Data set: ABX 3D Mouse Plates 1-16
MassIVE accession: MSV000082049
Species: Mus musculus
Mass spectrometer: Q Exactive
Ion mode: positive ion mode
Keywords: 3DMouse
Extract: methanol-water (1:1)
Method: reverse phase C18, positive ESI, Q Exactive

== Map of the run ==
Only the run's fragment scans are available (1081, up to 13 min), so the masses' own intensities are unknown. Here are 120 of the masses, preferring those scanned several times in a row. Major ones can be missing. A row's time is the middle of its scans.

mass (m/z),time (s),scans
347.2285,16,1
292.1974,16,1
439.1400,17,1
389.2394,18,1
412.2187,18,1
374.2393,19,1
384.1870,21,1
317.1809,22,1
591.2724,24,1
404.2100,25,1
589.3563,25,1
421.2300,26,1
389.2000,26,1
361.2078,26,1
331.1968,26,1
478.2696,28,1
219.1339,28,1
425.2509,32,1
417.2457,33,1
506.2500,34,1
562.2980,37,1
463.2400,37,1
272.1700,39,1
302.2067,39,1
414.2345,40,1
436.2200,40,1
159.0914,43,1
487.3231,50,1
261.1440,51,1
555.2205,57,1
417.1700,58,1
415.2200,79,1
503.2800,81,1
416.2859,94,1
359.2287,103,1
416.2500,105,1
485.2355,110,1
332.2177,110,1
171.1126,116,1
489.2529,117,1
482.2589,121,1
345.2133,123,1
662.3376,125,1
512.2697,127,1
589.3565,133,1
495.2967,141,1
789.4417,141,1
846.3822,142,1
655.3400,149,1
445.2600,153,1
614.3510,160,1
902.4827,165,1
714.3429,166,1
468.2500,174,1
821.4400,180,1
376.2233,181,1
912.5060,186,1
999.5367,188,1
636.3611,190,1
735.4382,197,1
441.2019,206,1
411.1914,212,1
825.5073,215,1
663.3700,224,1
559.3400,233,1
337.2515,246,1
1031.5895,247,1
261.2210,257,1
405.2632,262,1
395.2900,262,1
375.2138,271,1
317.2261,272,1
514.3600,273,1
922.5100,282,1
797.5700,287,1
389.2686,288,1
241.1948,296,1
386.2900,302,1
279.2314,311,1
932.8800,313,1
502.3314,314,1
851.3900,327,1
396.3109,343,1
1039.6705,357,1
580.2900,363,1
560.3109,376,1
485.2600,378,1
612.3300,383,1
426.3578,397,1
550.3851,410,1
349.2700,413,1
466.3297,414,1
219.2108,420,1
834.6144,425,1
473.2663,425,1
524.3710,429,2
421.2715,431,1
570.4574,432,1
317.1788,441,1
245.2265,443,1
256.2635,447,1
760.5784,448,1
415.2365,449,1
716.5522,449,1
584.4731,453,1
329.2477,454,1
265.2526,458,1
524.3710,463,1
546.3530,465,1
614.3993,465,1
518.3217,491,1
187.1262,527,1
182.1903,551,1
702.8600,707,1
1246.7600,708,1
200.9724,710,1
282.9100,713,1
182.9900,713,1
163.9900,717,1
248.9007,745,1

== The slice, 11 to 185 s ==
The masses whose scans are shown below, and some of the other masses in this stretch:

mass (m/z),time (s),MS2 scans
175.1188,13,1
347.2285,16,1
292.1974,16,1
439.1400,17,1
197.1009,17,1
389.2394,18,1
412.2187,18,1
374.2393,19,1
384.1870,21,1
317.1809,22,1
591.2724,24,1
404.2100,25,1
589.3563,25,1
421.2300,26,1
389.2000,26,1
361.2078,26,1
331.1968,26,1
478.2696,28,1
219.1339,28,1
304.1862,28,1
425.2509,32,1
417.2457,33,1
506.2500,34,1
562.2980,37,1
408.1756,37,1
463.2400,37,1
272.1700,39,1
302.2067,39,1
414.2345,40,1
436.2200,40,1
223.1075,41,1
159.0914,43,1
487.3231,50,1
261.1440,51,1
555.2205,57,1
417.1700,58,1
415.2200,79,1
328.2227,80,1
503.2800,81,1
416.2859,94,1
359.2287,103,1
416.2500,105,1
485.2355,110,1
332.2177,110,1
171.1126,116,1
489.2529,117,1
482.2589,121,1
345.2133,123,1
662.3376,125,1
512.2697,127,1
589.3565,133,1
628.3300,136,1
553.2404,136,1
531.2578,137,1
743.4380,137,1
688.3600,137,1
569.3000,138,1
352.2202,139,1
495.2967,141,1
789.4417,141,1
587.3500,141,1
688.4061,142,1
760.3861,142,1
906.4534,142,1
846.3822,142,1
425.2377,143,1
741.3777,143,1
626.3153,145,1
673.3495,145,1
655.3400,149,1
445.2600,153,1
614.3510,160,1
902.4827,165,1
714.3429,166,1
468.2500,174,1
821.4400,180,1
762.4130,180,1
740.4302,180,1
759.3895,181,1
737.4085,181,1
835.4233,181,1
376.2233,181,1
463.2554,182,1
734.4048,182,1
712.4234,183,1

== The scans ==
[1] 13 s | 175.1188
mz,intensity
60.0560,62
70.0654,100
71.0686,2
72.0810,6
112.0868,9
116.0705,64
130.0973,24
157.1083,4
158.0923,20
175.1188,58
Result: [M+H]+, C6H14N4O2, N=C(N)NCCCC(N)C(=O)O, Arginine [level 2].
Peak assignments:
m/z 70.0654 C4H8N+
m/z 72.0810 C4H10N+
m/z 112.0868 C5H10N3+ (loss of CH5NO2)
m/z 116.0705 C5H10NO2+ (*CCCC(N)C(=O)O)
m/z 130.0973 C5H12N3O+ (loss of CH3NO)
m/z 157.1083 C6H13N4O+ (loss of H2O)
m/z 158.0923 C6H12N3O2+ (loss of NH3)
m/z 175.1188 C6H15N4O2+ precursor

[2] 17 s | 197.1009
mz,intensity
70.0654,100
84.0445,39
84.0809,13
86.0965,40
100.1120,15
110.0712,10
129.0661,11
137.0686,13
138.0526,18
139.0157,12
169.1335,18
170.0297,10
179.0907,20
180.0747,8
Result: Comes out with scan 1, and together they fit one molecule, C6H14N4O2, as [M+H]+ there and [M+Na]+ here. The ion is then C6H14N4NaO2+.
Peak assignments:
m/z 70.0654 C4H8N+
m/z 84.0445 C4H6NO+
m/z 84.0809 C5H10N+
m/z 86.0965 C5H12N+
m/z 110.0712 C5H8N3+
m/z 129.0661 C5H9N2O2+ (loss of CH5N2Na)
m/z 137.0686 C5H10N2NaO+ (loss of CH4N2O)
m/z 138.0526 C5H9NNaO2+ (loss of CH5N3)
m/z 179.0907 C6H12N4NaO+ (loss of H2O)
m/z 180.0747 C6H11N3NaO2+ (loss of NH3)
Possible structures for C6H14N4O2 [M+Na]+ (probability):
Arginine, NC(N)=NCCCC(N)C(=O)O 0.43
not listed 0.57

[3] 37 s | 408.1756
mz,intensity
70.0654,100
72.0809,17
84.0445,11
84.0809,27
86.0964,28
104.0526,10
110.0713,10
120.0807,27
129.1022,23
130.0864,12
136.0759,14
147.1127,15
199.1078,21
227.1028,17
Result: Likely formula C19H25N3O7 ([M+H]+, ion C19H26N3O7+). (p = 0.98).
Peak assignments:
m/z 70.0654 C4H8N+
m/z 72.0809 C4H10N+
m/z 84.0445 C4H6NO+
m/z 84.0809 C5H10N+
m/z 86.0964 C5H12N+
m/z 110.0713 C5H8N3+
m/z 120.0807 C8H10N+
m/z 130.0864 C6H12NO2+
m/z 136.0759 C8H10NO+
m/z 147.1127 C6H15N2O2+
m/z 199.1078 C9H15N2O3+
m/z 227.1028 C10H15N2O4+
Possible structures for C19H25N3O7 [M+H]+ (probability):
Glu-Tyr-Pro, NC(CCC(=O)O)C(=O)NC(Cc1ccc(O)cc1)C(=O)N1CCCC1C(=O)O 0.13
Pro-Glu-Tyr, O=C(O)CCC(NC(=O)C1CCCN1)C(=O)NC(Cc1ccc(O)cc1)C(=O)O 0.04
not listed 0.83

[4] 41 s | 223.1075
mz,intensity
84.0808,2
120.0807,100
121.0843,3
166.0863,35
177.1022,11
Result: Ion formula C11H15N2O3+; adduct and structure open. (p = 1.00).
Peak assignments:
m/z 120.0807 C8H10N+
m/z 166.0863 C9H12NO2+ (loss of C2H3NO)
m/z 177.1022 C10H13N2O+ (loss of CH2O2)

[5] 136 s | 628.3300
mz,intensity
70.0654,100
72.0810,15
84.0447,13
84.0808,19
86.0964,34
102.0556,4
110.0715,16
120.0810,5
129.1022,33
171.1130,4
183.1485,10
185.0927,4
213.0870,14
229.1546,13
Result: Likely formula C27H45N7O10 ([M+H]+, ion C27H46N7O10+). A better scan would help confirm this. (p = 0.79).
Peak assignments:
m/z 70.0654 C4H8N+
m/z 72.0810 C4H10N+
m/z 84.0447 C4H6NO+
m/z 84.0808 C5H10N+
m/z 86.0964 C5H12N+
m/z 102.0556 C4H8NO2+
m/z 110.0715 C5H8N3+
m/z 120.0810 C8H10N+
m/z 183.1485 C10H19N2O+
m/z 185.0927 C8H13N2O3+
m/z 213.0870 C9H13N2O4+
m/z 229.1546 C11H21N2O3+

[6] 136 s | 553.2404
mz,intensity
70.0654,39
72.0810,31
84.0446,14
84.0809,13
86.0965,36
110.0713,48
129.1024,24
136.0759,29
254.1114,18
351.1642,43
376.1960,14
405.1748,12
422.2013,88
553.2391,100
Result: By mass alone: 136.0759 C8H10NO+, 110.0713 C5H8N3+, 86.0965 C5H12N+, 84.0809 C5H10N+, 84.0446 C4H6NO+, 72.0810 C4H10N+, 70.0654 C4H8N+. No formula scored well. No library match.

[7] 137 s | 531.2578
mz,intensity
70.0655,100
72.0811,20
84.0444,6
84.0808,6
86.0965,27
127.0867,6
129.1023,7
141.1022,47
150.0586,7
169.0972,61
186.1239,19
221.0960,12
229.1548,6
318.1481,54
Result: Best ion formula, uncertain: C22H39N6O7S+. (p = 0.70).
Peak assignments:
m/z 70.0655 C4H8N+
m/z 72.0811 C4H10N+
m/z 84.0444 C4H6NO+
m/z 84.0808 C5H10N+
m/z 86.0965 C5H12N+
m/z 127.0867 C6H11N2O+
m/z 141.1022 C7H13N2O+
m/z 150.0586 C5H12NO2S+
m/z 169.0972 C8H13N2O2+
m/z 186.1239 C8H16N3O2+
m/z 229.1548 C11H21N2O3+
Possible structures for C22H38N6O7S [M+H]+ (probability):
CSCCC(NC(=O)C(C)NC(=O)C1CCCN1C(=O)C(NC(=O)C(N)CC(N)=O)C(C)C)C(=O)O (in silico) 0.17
not listed 0.83

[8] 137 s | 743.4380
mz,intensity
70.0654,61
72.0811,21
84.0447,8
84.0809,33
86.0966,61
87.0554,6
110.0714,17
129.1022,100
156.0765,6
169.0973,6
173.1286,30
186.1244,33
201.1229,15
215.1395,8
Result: By mass alone: 173.1286 C8H17N2O2+, 169.0973 C8H13N2O2+, 156.0765 C6H10N3O2+, 110.0714 C5H8N3+, 87.0554 C3H7N2O+, 86.0966 C5H12N+, 84.0809 C5H10N+, 84.0447 C4H6NO+, 72.0811 C4H10N+, 70.0654 C4H8N+. No formula scored well. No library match.

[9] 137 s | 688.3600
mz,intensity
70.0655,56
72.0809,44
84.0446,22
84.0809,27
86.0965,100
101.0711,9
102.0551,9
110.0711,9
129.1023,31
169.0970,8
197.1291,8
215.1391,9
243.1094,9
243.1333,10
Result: By mass alone: 110.0711 C5H8N3+, 102.0551 C4H8NO2+, 101.0711 C4H9N2O+, 86.0965 C5H12N+, 84.0809 C5H10N+, 84.0446 C4H6NO+, 72.0809 C4H10N+, 70.0655 C4H8N+. No formula scored well. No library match.

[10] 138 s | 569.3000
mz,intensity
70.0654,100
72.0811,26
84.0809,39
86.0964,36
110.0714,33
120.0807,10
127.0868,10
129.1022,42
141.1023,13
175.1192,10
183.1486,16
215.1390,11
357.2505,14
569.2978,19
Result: By mass alone: 141.1023 C7H13N2O+, 127.0868 C6H11N2O+, 120.0807 C8H10N+, 110.0714 C5H8N3+, 86.0964 C5H12N+, 84.0809 C5H10N+, 72.0811 C4H10N+, 70.0654 C4H8N+. No formula scored well. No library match.

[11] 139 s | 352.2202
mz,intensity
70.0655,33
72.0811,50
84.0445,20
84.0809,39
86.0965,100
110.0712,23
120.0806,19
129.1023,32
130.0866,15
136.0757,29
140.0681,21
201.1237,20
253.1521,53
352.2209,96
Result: Likely formula C16H31N3O4 ([M+Na]+, ion C16H31N3NaO4+). (p = 0.84).
Peak assignments:
m/z 70.0655 C4H8N+
m/z 72.0811 C4H10N+
m/z 84.0445 C4H6NO+
m/z 84.0809 C5H10N+
m/z 86.0965 C5H12N+
m/z 110.0712 C5H8N3+
m/z 120.0806 C8H10N+
m/z 130.0866 C6H12NO2+
m/z 136.0757 C8H10NO+
m/z 140.0681 C5H11NNaO2+
m/z 201.1237 C9H17N2O3+
m/z 253.1521 C11H22N2NaO3+ (loss of C5H9NO)
m/z 352.2209 C16H31N3NaO4+ precursor

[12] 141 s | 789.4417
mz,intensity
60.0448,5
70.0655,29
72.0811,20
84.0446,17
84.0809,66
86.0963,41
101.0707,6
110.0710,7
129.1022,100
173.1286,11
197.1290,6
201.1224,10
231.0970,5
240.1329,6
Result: By mass alone: 173.1286 C8H17N2O2+, 110.0710 C5H8N3+, 101.0707 C4H9N2O+, 86.0963 C5H12N+, 84.0809 C5H10N+, 84.0446 C4H6NO+, 72.0811 C4H10N+, 70.0655 C4H8N+, 60.0448 C2H6NO+. No formula scored well. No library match.

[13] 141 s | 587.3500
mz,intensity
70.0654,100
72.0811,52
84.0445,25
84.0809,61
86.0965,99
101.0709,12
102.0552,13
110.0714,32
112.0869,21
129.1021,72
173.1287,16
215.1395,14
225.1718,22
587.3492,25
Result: Likely formula C25H46N8O8 ([M+H]+, ion C25H47N8O8+). (p = 0.86).
Peak assignments:
m/z 70.0654 C4H8N+
m/z 72.0811 C4H10N+
m/z 84.0445 C4H6NO+
m/z 84.0809 C5H10N+
m/z 86.0965 C5H12N+
m/z 101.0709 C4H9N2O+
m/z 102.0552 C4H8NO2+
m/z 110.0714 C5H8N3+
m/z 112.0869 C5H10N3+
m/z 173.1287 C8H17N2O2+
m/z 215.1395 C10H19N2O3+
m/z 225.1718 C11H21N4O+
m/z 587.3492 C25H47N8O8+ precursor

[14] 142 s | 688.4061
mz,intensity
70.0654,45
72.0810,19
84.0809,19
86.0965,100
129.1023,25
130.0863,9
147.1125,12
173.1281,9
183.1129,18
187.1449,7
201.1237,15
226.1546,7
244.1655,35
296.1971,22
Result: Best ion formula, uncertain: C31H58N7O8S+. (p = 0.71).
Peak assignments:
m/z 70.0654 C4H8N+
m/z 72.0810 C4H10N+
m/z 84.0809 C5H10N+
m/z 86.0965 C5H12N+
m/z 130.0863 C6H12NO2+
m/z 147.1125 C6H15N2O2+
m/z 173.1281 C8H17N2O2+
m/z 183.1129 C9H15N2O2+
m/z 187.1449 C9H19N2O2+
m/z 201.1237 C9H17N2O3+
m/z 226.1546 C11H20N3O2+
m/z 244.1655 C11H22N3O3+
m/z 296.1971 C15H26N3O3+
Possible structures for C31H57N7O8S [M+H]+ (probability):
CCC(C)C(NC(=O)C(NC(=O)C(N)C(C)C)C(C)O)C(=O)NC(CCSC)C(=O)N1CCCC1C(=O)NC(CCCCN)C(=O)O 0.21
not listed 0.79

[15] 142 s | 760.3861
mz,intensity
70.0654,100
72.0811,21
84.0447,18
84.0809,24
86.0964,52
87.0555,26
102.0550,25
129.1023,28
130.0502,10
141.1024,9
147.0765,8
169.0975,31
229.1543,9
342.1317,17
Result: By mass alone: 169.0975 C8H13N2O2+, 147.0765 C5H11N2O3+, 141.1024 C7H13N2O+, 130.0502 C5H8NO3+, 102.0550 C4H8NO2+, 87.0555 C3H7N2O+, 86.0964 C5H12N+, 84.0809 C5H10N+, 84.0447 C4H6NO+, 72.0811 C4H10N+, 70.0654 C4H8N+. No formula scored well. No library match.

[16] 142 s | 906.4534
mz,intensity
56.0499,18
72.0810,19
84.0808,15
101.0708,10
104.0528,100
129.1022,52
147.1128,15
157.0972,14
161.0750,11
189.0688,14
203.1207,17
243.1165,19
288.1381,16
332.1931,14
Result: By mass alone: 157.0972 C7H13N2O2+, 147.1128 C6H15N2O2+, 101.0708 C4H9N2O+, 84.0808 C5H10N+, 72.0810 C4H10N+, 56.0499 C3H6N+. No formula scored well. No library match.

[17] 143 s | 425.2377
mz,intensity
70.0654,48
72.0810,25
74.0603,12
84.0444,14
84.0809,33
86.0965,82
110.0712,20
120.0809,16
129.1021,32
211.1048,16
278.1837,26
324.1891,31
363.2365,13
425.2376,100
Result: Best ion formula, uncertain: C18H34N4NaO6+. (p = 0.53).
Peak assignments:
m/z 70.0654 C4H8N+
m/z 72.0810 C4H10N+
m/z 74.0603 C3H8NO+
m/z 84.0444 C4H6NO+
m/z 84.0809 C5H10N+
m/z 86.0965 C5H12N+
m/z 110.0712 C5H8N3+
m/z 120.0809 C8H10N+
m/z 211.1048 C8H16N2NaO3+
m/z 278.1837 C13H25N3NaO2+
m/z 324.1891 C14H27N3NaO4+
m/z 363.2365 C17H32N4NaO3+ (loss of CH2O3)
m/z 425.2376 C18H34N4NaO6+ precursor

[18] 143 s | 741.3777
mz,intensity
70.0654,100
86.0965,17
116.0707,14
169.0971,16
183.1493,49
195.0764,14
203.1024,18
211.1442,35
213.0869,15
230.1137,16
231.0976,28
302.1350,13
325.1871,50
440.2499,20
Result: Likely formula C32H52N8O12 ([M+H]+, ion C32H53N8O12+). (p = 0.71).
Peak assignments:
m/z 70.0654 C4H8N+
m/z 86.0965 C5H12N+
m/z 116.0707 C5H10NO2+
m/z 169.0971 C8H13N2O2+
m/z 183.1493 C10H19N2O+
m/z 195.0764 C9H11N2O3+
m/z 203.1024 C8H15N2O4+
m/z 211.1442 C11H19N2O2+
m/z 213.0869 C9H13N2O4+
m/z 230.1137 C9H16N3O4+
m/z 231.0976 C9H15N2O5+
Possible structures for C32H52N8O12 [M+H]+ (probability):
CC(C)CC(NC(=O)C1CCCN1C(=O)C(C)NC(=O)C(CCC(=O)O)NC(=O)C(N)C(C)O)C(=O)NC(CC(N)=O)C(=O)N1CCCC1C(=O)O (in silico) 0.12
not listed 0.88

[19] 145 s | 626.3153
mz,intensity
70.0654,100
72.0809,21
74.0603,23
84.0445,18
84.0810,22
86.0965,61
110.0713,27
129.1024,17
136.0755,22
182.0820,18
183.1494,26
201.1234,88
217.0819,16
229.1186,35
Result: By mass alone: 136.0755 C8H10NO+, 110.0713 C5H8N3+, 86.0965 C5H12N+, 84.0810 C5H10N+, 84.0445 C4H6NO+, 74.0603 C3H8NO+, 72.0809 C4H10N+, 70.0654 C4H8N+. No formula scored well. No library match.

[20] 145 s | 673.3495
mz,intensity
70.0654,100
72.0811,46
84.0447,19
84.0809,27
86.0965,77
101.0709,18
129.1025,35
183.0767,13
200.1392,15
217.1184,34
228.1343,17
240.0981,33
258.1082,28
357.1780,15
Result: Best ion formula, uncertain: C28H49N8O11+. (p = 0.71).
Peak assignments:
m/z 70.0654 C4H8N+
m/z 72.0811 C4H10N+
m/z 84.0447 C4H6NO+
m/z 84.0809 C5H10N+
m/z 86.0965 C5H12N+
m/z 101.0709 C4H9N2O+
m/z 183.0767 C8H11N2O3+
m/z 200.1392 C9H18N3O2+
m/z 217.1184 C9H17N2O4+
m/z 228.1343 C10H18N3O3+
m/z 240.0981 C10H14N3O4+
m/z 258.1082 C10H16N3O5+

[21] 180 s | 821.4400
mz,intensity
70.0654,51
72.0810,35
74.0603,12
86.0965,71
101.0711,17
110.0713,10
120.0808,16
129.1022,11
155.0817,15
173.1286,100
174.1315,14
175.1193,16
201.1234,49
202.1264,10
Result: By mass alone: 173.1286 C8H17N2O2+, 155.0817 C7H11N2O2+, 120.0808 C8H10N+, 110.0713 C5H8N3+, 101.0711 C4H9N2O+, 86.0965 C5H12N+, 74.0603 C3H8NO+, 72.0810 C4H10N+, 70.0654 C4H8N+. No formula scored well. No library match.

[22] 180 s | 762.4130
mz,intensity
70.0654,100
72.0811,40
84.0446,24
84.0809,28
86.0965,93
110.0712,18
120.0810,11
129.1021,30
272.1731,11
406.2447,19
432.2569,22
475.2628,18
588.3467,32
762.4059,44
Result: By mass alone: 120.0810 C8H10N+, 110.0712 C5H8N3+, 86.0965 C5H12N+, 84.0809 C5H10N+, 84.0446 C4H6NO+, 72.0811 C4H10N+, 70.0654 C4H8N+. No formula scored well. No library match.

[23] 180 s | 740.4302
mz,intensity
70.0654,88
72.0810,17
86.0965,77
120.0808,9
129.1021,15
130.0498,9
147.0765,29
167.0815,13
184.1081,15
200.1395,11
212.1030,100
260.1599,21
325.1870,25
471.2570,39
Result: By mass alone: 167.0815 C8H11N2O2+, 147.0765 C5H11N2O3+, 130.0498 C5H8NO3+, 120.0808 C8H10N+, 86.0965 C5H12N+, 72.0810 C4H10N+, 70.0654 C4H8N+. No formula scored well. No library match.

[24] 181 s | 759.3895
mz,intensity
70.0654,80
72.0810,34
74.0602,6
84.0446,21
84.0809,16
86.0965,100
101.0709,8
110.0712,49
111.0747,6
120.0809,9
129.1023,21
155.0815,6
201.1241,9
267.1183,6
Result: Likely formula C35H56N6O11 ([M+Na]+, ion C35H56N6NaO11+). This ion alone may not settle the call. (p = 0.77).
Peak assignments:
m/z 70.0654 C4H8N+
m/z 72.0810 C4H10N+
m/z 74.0602 C3H8NO+
m/z 84.0446 C4H6NO+
m/z 84.0809 C5H10N+
m/z 86.0965 C5H12N+
m/z 101.0709 C4H9N2O+
m/z 110.0712 C5H8N3+
m/z 120.0809 C8H10N+
m/z 155.0815 C7H11N2O2+

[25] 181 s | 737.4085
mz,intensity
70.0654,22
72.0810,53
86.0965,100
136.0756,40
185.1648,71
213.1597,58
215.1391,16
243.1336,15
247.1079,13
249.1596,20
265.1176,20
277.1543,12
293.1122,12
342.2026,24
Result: Comes out with scan 24, and the two masses fit one molecule, C35H56N6O11, as [M+Na]+ there and [M+H]+ here. So this ion is probably C35H57N6O11+.
Peak assignments:
m/z 70.0654 C4H8N+
m/z 72.0810 C4H10N+
m/z 86.0965 C5H12N+
m/z 136.0756 C8H10NO+
m/z 185.1648 C10H21N2O+
m/z 213.1597 C11H21N2O2+
m/z 215.1391 C10H19N2O3+
m/z 243.1336 C11H19N2O4+
m/z 247.1079 C13H15N2O3+
m/z 249.1596 C14H21N2O2+
m/z 265.1176 C13H17N2O4+
m/z 277.1543 C15H21N2O3+
m/z 342.2026 C16H28N3O5+

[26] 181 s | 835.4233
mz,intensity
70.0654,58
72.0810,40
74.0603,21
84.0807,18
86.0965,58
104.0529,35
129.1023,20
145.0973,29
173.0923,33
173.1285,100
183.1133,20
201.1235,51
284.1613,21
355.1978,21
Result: Best ion formula, uncertain: C35H63N8O13S+. (p = 0.57).
Peak assignments:
m/z 70.0654 C4H8N+
m/z 72.0810 C4H10N+
m/z 74.0603 C3H8NO+
m/z 84.0807 C5H10N+
m/z 86.0965 C5H12N+
m/z 104.0529 C4H10NS+
m/z 145.0973 C6H13N2O2+
m/z 173.0923 C7H13N2O3+
m/z 173.1285 C8H17N2O2+
m/z 201.1235 C9H17N2O3+
Possible structures for C35H62N8O13S [M+H]+ (probability):
CSCCC(NC(=O)C(C)NC(=O)C(NC(=O)C(NC(=O)C(N)C(C)O)C(C)C)C(C)O)C(=O)NC(CC(=O)O)C(=O)NC(C(=O)NC(C(=O)O)C(C)C)C(C)C (in silico) 0.13
not listed 0.87

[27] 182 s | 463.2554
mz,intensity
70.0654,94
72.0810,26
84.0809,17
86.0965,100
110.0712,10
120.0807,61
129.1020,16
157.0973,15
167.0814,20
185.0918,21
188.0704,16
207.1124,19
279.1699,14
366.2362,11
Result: Best ion formula, uncertain: C23H35N4O6+. (p = 0.56).
Peak assignments:
m/z 70.0654 C4H8N+
m/z 72.0810 C4H10N+
m/z 84.0809 C5H10N+
m/z 86.0965 C5H12N+
m/z 110.0712 C5H8N3+
m/z 120.0807 C8H10N+
m/z 157.0973 C7H13N2O2+
m/z 167.0814 C8H11N2O2+
m/z 185.0918 C8H13N2O3+
m/z 188.0704 C11H10NO2+
m/z 207.1124 C11H15N2O2+
m/z 279.1699 C15H23N2O3+

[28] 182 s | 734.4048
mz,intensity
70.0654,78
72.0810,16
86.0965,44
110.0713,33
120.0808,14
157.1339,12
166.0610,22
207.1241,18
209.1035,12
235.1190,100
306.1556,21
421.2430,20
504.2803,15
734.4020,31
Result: Likely formula C33H57N7O10 ([M+Na]+, ion C33H57N7NaO10+). This ion alone may not settle the call. (p = 0.80).
Peak assignments:
m/z 70.0654 C4H8N+
m/z 72.0810 C4H10N+
m/z 86.0965 C5H12N+
m/z 110.0713 C5H8N3+
m/z 120.0808 C8H10N+
m/z 157.1339 C8H17N2O+
m/z 166.0610 C7H8N3O2+
m/z 207.1241 C10H15N4O+
m/z 209.1035 C9H13N4O2+
m/z 235.1190 C11H15N4O2+
m/z 734.4020 C33H57N7NaO10+ precursor

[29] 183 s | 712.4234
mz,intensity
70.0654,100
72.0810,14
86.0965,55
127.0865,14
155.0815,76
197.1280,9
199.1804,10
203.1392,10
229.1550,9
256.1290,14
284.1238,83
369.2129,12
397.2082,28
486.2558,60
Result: Elutes with scan 28, and the two masses fit one molecule, C33H57N7O10, as [M+Na]+ there and [M+H]+ here. The ion is then C33H58N7O10+.
Peak assignments:
m/z 70.0654 C4H8N+
m/z 72.0810 C4H10N+
m/z 86.0965 C5H12N+
m/z 127.0865 C6H11N2O+
m/z 155.0815 C7H11N2O2+
m/z 197.1280 C10H17N2O2+
m/z 199.1804 C11H23N2O+
m/z 203.1392 C9H19N2O3+
m/z 229.1550 C11H21N2O3+
m/z 256.1290 C11H18N3O4+
m/z 284.1238 C12H18N3O5+
m/z 486.2558 C21H36N5O8+

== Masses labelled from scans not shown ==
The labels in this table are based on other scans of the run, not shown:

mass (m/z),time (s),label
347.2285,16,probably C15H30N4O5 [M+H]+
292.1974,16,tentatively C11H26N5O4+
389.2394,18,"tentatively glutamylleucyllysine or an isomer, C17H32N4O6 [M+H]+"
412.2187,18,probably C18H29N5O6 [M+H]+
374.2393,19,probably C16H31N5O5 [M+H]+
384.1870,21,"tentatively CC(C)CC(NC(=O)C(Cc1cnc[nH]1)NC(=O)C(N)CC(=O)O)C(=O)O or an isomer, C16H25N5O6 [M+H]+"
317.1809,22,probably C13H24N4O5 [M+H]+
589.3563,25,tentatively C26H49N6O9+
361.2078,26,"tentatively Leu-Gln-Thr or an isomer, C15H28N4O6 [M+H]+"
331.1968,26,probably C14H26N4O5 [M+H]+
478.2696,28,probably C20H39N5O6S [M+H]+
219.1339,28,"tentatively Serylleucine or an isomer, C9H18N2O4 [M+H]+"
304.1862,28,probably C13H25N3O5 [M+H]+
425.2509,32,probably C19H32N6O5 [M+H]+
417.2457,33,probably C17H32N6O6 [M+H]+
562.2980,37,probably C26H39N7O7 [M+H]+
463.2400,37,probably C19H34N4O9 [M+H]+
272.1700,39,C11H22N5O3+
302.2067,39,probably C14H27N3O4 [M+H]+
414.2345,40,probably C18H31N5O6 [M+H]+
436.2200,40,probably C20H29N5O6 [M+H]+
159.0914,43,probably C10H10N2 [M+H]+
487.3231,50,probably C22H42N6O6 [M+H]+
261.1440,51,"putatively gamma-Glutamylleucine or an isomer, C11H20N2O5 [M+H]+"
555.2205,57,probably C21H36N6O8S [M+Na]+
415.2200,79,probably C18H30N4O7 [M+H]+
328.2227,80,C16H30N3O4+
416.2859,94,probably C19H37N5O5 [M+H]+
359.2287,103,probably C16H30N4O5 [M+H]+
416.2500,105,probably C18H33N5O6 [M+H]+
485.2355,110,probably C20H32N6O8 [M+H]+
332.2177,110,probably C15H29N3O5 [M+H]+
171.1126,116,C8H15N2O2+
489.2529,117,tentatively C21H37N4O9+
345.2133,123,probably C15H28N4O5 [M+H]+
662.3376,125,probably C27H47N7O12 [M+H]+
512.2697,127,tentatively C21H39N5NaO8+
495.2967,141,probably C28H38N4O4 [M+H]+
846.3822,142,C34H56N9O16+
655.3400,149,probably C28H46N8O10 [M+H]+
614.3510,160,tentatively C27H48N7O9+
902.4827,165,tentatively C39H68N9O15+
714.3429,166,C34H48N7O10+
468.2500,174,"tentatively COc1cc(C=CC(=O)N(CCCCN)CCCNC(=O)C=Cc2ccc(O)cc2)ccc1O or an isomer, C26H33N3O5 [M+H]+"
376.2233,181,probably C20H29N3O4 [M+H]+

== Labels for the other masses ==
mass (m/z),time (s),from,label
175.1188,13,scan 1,"putatively Arginine, C6H14N4O2 [M+H]+"
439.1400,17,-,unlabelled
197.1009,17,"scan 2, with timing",probably [M+Na]+ of the molecule that gives 175.1188 (putatively Arginine)
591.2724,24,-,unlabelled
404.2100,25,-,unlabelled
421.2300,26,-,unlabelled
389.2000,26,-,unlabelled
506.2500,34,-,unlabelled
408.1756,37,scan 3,probably C19H25N3O7 [M+H]+
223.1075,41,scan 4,C11H15N2O3+
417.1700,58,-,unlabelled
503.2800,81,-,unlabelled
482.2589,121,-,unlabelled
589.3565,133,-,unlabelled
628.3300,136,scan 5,probably C27H45N7O10 [M+H]+
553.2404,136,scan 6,unlabelled
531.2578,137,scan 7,tentatively C22H39N6O7S+
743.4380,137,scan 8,unlabelled
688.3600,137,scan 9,unlabelled
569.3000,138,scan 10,unlabelled
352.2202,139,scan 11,probably C16H31N3O4 [M+Na]+
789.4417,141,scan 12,unlabelled
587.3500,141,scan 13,probably C25H46N8O8 [M+H]+
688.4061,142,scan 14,tentatively C31H58N7O8S+
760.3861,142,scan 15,unlabelled
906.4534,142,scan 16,unlabelled
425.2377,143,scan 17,tentatively C18H34N4NaO6+
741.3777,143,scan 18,probably C32H52N8O12 [M+H]+
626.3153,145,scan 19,unlabelled
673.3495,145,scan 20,tentatively C28H49N8O11+
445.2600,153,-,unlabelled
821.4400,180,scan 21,unlabelled
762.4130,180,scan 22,unlabelled
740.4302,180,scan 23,unlabelled
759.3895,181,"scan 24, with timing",probably [M+Na]+ of the molecule that gives 737.4085 (C35H56N6O11)
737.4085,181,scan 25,probably C35H56N6O11 [M+H]+
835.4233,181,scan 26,tentatively C35H63N8O13S+
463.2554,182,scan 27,tentatively C23H35N4O6+
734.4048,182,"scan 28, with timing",probably [M+Na]+ of the molecule that gives 712.4234 (C33H57N7O10)
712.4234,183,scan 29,probably C33H57N7O10 [M+H]+

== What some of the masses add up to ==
- At 13 s, 2 masses probably come from one molecule, putatively Arginine (C6H14N4O2): 175.1188 [M+H]+ and 197.1009 [M+Na]+.
- At 181 s, 2 masses probably come from one molecule, C35H56N6O11: 737.4085 [M+H]+ and 759.3895 [M+Na]+.
- At 183 s, 2 masses probably come from one molecule, C33H57N7O10: 712.4234 [M+H]+ and 734.4048 [M+Na]+.